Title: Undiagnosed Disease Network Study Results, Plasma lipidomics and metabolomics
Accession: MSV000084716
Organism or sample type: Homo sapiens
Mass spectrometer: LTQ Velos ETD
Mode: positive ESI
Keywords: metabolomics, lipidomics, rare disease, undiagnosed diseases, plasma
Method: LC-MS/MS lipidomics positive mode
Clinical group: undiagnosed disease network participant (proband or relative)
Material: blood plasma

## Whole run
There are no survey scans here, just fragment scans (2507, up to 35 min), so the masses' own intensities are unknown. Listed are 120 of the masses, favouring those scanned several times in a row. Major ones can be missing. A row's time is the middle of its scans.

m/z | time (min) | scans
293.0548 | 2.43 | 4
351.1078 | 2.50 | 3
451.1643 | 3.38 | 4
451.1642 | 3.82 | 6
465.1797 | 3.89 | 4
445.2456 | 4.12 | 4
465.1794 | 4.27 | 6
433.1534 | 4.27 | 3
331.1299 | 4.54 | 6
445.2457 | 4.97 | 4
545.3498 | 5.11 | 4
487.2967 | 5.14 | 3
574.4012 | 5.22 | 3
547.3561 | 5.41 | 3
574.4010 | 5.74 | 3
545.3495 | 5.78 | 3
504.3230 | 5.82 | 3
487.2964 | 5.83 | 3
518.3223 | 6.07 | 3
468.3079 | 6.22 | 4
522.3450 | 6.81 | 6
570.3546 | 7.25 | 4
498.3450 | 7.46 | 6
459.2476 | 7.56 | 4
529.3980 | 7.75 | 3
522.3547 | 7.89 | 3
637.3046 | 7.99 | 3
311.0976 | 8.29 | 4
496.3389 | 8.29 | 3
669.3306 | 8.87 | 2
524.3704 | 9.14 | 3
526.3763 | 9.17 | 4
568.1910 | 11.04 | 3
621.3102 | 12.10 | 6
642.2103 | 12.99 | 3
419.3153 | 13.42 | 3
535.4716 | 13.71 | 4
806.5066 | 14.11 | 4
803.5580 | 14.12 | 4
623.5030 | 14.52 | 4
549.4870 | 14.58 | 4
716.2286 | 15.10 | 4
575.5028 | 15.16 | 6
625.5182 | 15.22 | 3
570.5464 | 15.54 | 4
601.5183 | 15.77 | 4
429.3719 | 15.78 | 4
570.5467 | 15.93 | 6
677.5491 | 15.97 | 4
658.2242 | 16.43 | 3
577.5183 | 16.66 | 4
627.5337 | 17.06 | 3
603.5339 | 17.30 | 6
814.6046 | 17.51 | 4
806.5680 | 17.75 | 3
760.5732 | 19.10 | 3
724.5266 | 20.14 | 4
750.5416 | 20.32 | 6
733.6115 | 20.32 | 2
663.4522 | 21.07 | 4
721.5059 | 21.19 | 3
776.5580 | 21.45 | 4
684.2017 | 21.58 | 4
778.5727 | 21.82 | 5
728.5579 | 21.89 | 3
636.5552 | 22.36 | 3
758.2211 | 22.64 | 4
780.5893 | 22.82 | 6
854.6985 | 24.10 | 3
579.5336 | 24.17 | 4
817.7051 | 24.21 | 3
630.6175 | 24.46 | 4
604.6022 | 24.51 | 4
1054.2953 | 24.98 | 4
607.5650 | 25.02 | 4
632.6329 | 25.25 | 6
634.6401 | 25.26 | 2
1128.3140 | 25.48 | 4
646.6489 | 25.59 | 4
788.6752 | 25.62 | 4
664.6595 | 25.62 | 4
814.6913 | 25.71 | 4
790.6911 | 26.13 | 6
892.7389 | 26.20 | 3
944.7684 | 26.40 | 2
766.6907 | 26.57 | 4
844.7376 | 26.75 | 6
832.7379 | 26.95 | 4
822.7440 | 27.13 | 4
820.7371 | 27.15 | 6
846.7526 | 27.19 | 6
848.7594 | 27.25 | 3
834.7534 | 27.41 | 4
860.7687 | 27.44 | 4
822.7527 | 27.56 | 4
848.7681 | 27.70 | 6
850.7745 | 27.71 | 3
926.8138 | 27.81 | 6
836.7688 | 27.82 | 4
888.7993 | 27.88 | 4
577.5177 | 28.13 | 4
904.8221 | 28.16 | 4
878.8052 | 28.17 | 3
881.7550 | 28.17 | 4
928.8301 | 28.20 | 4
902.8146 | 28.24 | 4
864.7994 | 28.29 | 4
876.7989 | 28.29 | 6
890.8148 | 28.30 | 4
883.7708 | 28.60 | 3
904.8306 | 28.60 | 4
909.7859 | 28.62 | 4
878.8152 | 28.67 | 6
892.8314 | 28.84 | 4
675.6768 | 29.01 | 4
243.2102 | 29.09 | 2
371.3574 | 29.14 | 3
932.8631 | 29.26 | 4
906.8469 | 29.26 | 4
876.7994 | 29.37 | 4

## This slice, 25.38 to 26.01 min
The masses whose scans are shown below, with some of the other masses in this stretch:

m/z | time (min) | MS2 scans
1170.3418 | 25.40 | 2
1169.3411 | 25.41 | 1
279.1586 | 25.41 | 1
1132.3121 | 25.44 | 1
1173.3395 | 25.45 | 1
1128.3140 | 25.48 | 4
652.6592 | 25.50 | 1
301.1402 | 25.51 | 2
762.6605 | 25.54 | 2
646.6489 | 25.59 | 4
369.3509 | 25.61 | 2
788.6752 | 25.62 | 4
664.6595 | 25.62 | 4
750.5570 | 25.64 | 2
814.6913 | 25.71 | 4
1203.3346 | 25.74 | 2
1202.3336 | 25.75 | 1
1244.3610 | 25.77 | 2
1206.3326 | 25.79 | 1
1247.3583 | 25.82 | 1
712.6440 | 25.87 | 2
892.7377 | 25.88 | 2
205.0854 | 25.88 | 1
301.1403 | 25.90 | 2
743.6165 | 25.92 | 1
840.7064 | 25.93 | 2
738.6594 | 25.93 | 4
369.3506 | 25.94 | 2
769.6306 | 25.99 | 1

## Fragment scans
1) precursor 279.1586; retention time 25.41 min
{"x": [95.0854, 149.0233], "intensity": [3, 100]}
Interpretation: [M+H]+ of C16H22O4; a weak lead is Dibutyl phthalate, CCCCOC(=O)c1ccccc1C(=O)OCCCC or something close to it. Class: Benzene and substituted derivatives.
Assigned peaks: m/z 149.0233 C8H5O3+

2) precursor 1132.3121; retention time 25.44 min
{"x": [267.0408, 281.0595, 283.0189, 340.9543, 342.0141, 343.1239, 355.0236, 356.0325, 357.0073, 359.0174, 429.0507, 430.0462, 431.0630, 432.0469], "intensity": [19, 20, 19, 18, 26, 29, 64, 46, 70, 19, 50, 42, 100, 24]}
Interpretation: Likely siloxane background ion. A better scan would help confirm this.

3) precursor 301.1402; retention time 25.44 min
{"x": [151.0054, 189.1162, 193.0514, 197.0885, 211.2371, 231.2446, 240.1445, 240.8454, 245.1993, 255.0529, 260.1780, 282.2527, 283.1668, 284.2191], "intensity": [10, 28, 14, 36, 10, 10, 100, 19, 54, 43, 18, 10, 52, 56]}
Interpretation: Ion formula probably C16H22NaO4+. A better scan would help confirm this.

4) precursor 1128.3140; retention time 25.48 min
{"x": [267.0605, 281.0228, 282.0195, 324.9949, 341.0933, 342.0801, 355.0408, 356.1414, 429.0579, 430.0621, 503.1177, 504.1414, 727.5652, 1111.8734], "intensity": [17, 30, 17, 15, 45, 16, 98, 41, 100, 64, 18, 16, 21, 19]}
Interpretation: Likely siloxane background ion. A better scan would help confirm this.

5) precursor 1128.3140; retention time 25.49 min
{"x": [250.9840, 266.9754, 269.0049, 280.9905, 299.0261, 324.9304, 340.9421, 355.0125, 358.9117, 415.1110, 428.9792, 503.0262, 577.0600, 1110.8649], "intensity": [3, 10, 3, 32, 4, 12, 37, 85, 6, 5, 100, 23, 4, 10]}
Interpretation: Likely siloxane background ion. A better scan would help confirm this.

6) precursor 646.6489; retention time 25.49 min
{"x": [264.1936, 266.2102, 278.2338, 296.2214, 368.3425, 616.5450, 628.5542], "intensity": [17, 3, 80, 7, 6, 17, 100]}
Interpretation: The ion is C43H84NO2+. A better scan would help confirm this. Some main peaks are unassigned, so the spectrum may be mixed.

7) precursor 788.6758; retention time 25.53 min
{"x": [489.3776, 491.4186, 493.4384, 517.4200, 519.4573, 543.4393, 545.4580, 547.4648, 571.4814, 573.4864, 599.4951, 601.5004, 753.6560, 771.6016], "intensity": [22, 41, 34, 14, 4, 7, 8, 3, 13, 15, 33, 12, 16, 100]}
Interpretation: Ion formula probably C49H90NO6+.

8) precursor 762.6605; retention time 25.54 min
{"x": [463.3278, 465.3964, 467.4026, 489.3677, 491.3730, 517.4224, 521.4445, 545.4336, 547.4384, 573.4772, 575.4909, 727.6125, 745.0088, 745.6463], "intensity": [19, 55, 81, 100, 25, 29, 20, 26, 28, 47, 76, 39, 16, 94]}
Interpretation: Ion formula probably C47H88NO6+.

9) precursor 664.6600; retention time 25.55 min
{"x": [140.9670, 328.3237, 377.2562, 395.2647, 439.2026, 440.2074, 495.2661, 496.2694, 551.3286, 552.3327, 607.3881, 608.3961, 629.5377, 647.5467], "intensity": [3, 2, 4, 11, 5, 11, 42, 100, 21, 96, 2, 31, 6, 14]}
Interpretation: Ion formula probably C43H86NO3+. Some main peaks are unassigned, so the spectrum may be mixed.

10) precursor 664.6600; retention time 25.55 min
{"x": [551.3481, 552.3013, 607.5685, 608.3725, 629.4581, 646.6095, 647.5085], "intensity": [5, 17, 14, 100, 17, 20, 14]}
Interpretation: The ion is C43H86NO3+. A better scan would help confirm this. Some main peaks are unassigned, so the spectrum may be mixed.

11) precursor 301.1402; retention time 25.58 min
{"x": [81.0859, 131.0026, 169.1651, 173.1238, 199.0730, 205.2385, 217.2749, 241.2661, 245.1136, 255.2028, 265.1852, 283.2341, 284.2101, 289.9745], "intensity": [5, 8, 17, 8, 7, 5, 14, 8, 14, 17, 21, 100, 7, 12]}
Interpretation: Ion formula probably C16H22NaO4+. A better scan would help confirm this.

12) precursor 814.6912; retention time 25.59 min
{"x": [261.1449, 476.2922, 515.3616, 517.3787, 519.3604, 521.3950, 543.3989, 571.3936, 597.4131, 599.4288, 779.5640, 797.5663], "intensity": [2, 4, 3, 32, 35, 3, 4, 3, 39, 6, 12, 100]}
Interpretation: Ion formula probably C51H92NO6+. A better scan would help confirm this. Some main peaks are unassigned, so the spectrum may be mixed.

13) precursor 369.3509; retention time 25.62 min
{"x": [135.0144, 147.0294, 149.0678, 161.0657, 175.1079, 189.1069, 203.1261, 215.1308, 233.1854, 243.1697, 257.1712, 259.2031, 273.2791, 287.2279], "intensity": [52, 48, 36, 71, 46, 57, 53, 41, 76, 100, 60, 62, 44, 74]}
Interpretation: The ion is C27H45+. A better scan would help confirm this. Some main peaks are unassigned, so the spectrum may be mixed.

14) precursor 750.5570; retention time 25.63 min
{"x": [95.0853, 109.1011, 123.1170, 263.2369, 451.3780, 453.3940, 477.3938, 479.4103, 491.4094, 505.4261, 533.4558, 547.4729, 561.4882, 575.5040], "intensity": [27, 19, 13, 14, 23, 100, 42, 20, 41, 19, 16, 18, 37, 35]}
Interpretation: Fragments with one fitting formula: 123.1170 C9H15+, 109.1011 C8H13+, 95.0853 C7H11+. Candidate ion formulas, none certain: C47H77NO4P+, score 0.09. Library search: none.

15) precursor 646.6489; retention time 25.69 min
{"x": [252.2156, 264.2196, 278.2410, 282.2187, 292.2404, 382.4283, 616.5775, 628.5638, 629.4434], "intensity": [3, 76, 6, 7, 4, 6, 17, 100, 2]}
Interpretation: The ion is C43H84NO2+. A better scan would help confirm this. Some main peaks are unassigned, so the spectrum may be mixed.

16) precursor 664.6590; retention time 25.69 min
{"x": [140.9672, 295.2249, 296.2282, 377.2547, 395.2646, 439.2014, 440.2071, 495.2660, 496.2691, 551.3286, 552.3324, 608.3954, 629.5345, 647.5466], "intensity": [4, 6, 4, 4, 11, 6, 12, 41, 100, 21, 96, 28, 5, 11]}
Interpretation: Ion formula probably C43H86NO3+. Some main peaks are unassigned, so the spectrum may be mixed.

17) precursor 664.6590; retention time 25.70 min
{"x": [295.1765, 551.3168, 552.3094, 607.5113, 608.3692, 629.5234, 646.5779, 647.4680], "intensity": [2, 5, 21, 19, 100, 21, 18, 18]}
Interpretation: The ion is C43H86NO3+. A better scan would help confirm this. Some main peaks are unassigned, so the spectrum may be mixed.

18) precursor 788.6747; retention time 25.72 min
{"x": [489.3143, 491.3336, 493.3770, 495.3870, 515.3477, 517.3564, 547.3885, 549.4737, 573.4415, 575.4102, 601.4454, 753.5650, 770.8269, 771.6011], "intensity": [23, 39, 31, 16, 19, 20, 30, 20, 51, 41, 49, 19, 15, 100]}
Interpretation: Ion formula probably C49H90NO6+. Some main peaks are unassigned, so the spectrum may be mixed.

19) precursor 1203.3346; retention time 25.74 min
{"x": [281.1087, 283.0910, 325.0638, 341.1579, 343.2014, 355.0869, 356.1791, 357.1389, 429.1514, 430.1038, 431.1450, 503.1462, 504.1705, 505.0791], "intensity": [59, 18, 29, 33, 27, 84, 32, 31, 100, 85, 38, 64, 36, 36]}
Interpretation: Likely siloxane background ion. A better scan would help confirm this.

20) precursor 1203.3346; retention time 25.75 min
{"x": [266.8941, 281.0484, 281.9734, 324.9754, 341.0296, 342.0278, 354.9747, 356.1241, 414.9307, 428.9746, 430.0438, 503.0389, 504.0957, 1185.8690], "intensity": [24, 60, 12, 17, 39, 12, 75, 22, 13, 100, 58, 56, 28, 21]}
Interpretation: Likely siloxane background ion. A better scan would help confirm this.

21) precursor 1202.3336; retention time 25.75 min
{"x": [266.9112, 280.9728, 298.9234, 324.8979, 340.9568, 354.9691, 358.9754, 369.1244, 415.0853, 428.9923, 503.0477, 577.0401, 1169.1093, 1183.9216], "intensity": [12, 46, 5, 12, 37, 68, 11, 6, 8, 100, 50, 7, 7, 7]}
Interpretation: Likely siloxane background ion. A better scan would help confirm this.

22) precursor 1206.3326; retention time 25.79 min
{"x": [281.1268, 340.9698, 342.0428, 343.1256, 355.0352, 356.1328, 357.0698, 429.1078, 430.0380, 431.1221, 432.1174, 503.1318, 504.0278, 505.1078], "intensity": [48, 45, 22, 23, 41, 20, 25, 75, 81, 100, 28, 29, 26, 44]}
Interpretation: Likely siloxane background ion. A better scan would help confirm this.

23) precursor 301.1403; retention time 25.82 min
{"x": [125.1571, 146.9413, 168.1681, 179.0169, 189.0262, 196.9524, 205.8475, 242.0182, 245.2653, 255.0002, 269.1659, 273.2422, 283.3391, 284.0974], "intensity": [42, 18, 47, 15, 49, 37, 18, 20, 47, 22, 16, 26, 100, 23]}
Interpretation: Ion formula probably C16H22NaO4+. A better scan would help confirm this.

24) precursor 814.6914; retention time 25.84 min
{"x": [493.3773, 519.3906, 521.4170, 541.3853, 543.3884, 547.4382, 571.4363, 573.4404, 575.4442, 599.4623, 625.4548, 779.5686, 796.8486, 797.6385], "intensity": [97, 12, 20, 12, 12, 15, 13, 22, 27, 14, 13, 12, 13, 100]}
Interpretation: The ion is C51H92NO6+. A better scan would help confirm this.

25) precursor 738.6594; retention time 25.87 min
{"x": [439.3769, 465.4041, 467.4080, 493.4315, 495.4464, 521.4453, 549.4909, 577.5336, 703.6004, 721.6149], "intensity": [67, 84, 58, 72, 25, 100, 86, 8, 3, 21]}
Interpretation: The ion is C45H88NO6+.

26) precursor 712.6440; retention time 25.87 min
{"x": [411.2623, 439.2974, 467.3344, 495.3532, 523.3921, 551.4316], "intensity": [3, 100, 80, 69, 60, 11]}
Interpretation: The ion is C43H86NO6+. A better scan would help confirm this. Some main peaks are unassigned, so the spectrum may be mixed.

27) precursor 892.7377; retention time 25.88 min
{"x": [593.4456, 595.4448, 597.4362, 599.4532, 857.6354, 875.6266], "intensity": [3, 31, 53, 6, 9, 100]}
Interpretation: Ion formula probably C57H98NO6+. Some main peaks are unassigned, so the spectrum may be mixed.

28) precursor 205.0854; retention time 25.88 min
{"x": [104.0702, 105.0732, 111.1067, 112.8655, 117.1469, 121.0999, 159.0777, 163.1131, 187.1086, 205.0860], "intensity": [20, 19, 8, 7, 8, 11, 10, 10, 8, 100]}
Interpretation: Ion formula probably C12H13O3+. A better scan would help confirm this.

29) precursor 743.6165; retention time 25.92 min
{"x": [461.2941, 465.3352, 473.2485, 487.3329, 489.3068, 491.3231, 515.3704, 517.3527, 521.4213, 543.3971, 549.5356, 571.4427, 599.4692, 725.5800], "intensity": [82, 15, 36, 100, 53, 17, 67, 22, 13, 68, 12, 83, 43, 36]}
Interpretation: Ion formula probably C45H84NaO6+. A better scan would help confirm this.

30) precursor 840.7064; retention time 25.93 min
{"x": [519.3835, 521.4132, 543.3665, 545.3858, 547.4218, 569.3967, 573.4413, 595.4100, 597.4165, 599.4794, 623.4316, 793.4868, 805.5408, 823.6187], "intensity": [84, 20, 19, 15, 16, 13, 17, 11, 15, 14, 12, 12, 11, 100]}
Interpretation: Ion formula probably C53H94NO6+. Some main peaks are unassigned, so the spectrum may be mixed.

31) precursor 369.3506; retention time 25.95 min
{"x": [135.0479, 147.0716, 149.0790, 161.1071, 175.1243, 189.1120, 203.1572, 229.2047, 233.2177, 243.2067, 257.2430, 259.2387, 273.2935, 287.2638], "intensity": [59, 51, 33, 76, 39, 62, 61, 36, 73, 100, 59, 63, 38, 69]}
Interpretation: Ion formula probably C27H45+. A better scan would help confirm this. Some main peaks are unassigned, so the spectrum may be mixed.

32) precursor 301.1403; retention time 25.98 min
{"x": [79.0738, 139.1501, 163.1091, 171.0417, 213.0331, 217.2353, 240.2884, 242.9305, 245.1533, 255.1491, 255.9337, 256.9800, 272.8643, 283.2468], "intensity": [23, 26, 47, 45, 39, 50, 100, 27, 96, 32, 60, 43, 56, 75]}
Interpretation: Ion formula probably C16H22NaO4+. A better scan would help confirm this.

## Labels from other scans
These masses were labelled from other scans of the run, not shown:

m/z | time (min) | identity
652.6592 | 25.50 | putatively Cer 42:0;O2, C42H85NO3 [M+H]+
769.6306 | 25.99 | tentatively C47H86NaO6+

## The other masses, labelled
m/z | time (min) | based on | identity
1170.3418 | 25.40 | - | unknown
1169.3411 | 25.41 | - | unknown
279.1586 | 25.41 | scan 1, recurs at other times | tentatively Dibutyl phthalate or an isomer, C16H22O4 [M+H]+, usually a lab contaminant (perhaps background, or a peak's tail)
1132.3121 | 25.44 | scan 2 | probably a siloxane background ion
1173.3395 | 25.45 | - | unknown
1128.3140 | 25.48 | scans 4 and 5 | probably a siloxane background ion
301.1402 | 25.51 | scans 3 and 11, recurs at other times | tentatively C16H22NaO4+ (perhaps background, or a peak's tail)
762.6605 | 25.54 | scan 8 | tentatively C47H88NO6+
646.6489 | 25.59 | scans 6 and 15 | probably C43H84NO2+ (the spectrum may be mixed)
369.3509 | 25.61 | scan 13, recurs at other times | probably C27H45+ (the spectrum may be mixed) (perhaps background, or a peak's tail)
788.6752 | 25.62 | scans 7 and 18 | tentatively C49H90NO6+
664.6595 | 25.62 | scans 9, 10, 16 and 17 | tentatively C43H86NO3+ (the spectrum may be mixed)
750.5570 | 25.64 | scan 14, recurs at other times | unknown (perhaps background, or a peak's tail)
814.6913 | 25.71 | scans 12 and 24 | tentatively C51H92NO6+ (the spectrum may be mixed)
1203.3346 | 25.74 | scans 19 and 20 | probably a siloxane background ion
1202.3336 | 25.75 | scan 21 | probably a siloxane background ion
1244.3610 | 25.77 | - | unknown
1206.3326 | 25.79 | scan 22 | probably a siloxane background ion
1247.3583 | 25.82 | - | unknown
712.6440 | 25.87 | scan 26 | probably C43H86NO6+ (the spectrum may be mixed)
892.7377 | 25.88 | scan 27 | tentatively C57H98NO6+ (the spectrum may be mixed)
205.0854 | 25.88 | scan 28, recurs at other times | tentatively C12H13O3+ (perhaps background, or a peak's tail)
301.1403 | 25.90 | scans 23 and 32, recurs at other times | tentatively C16H22NaO4+ (perhaps background, or a peak's tail)
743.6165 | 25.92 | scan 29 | tentatively C45H84NaO6+
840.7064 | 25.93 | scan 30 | tentatively C53H94NO6+ (the spectrum may be mixed)
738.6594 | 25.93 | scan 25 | probably C45H88NO6+
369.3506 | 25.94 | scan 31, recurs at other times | tentatively C27H45+ (the spectrum may be mixed) (perhaps background, or a peak's tail)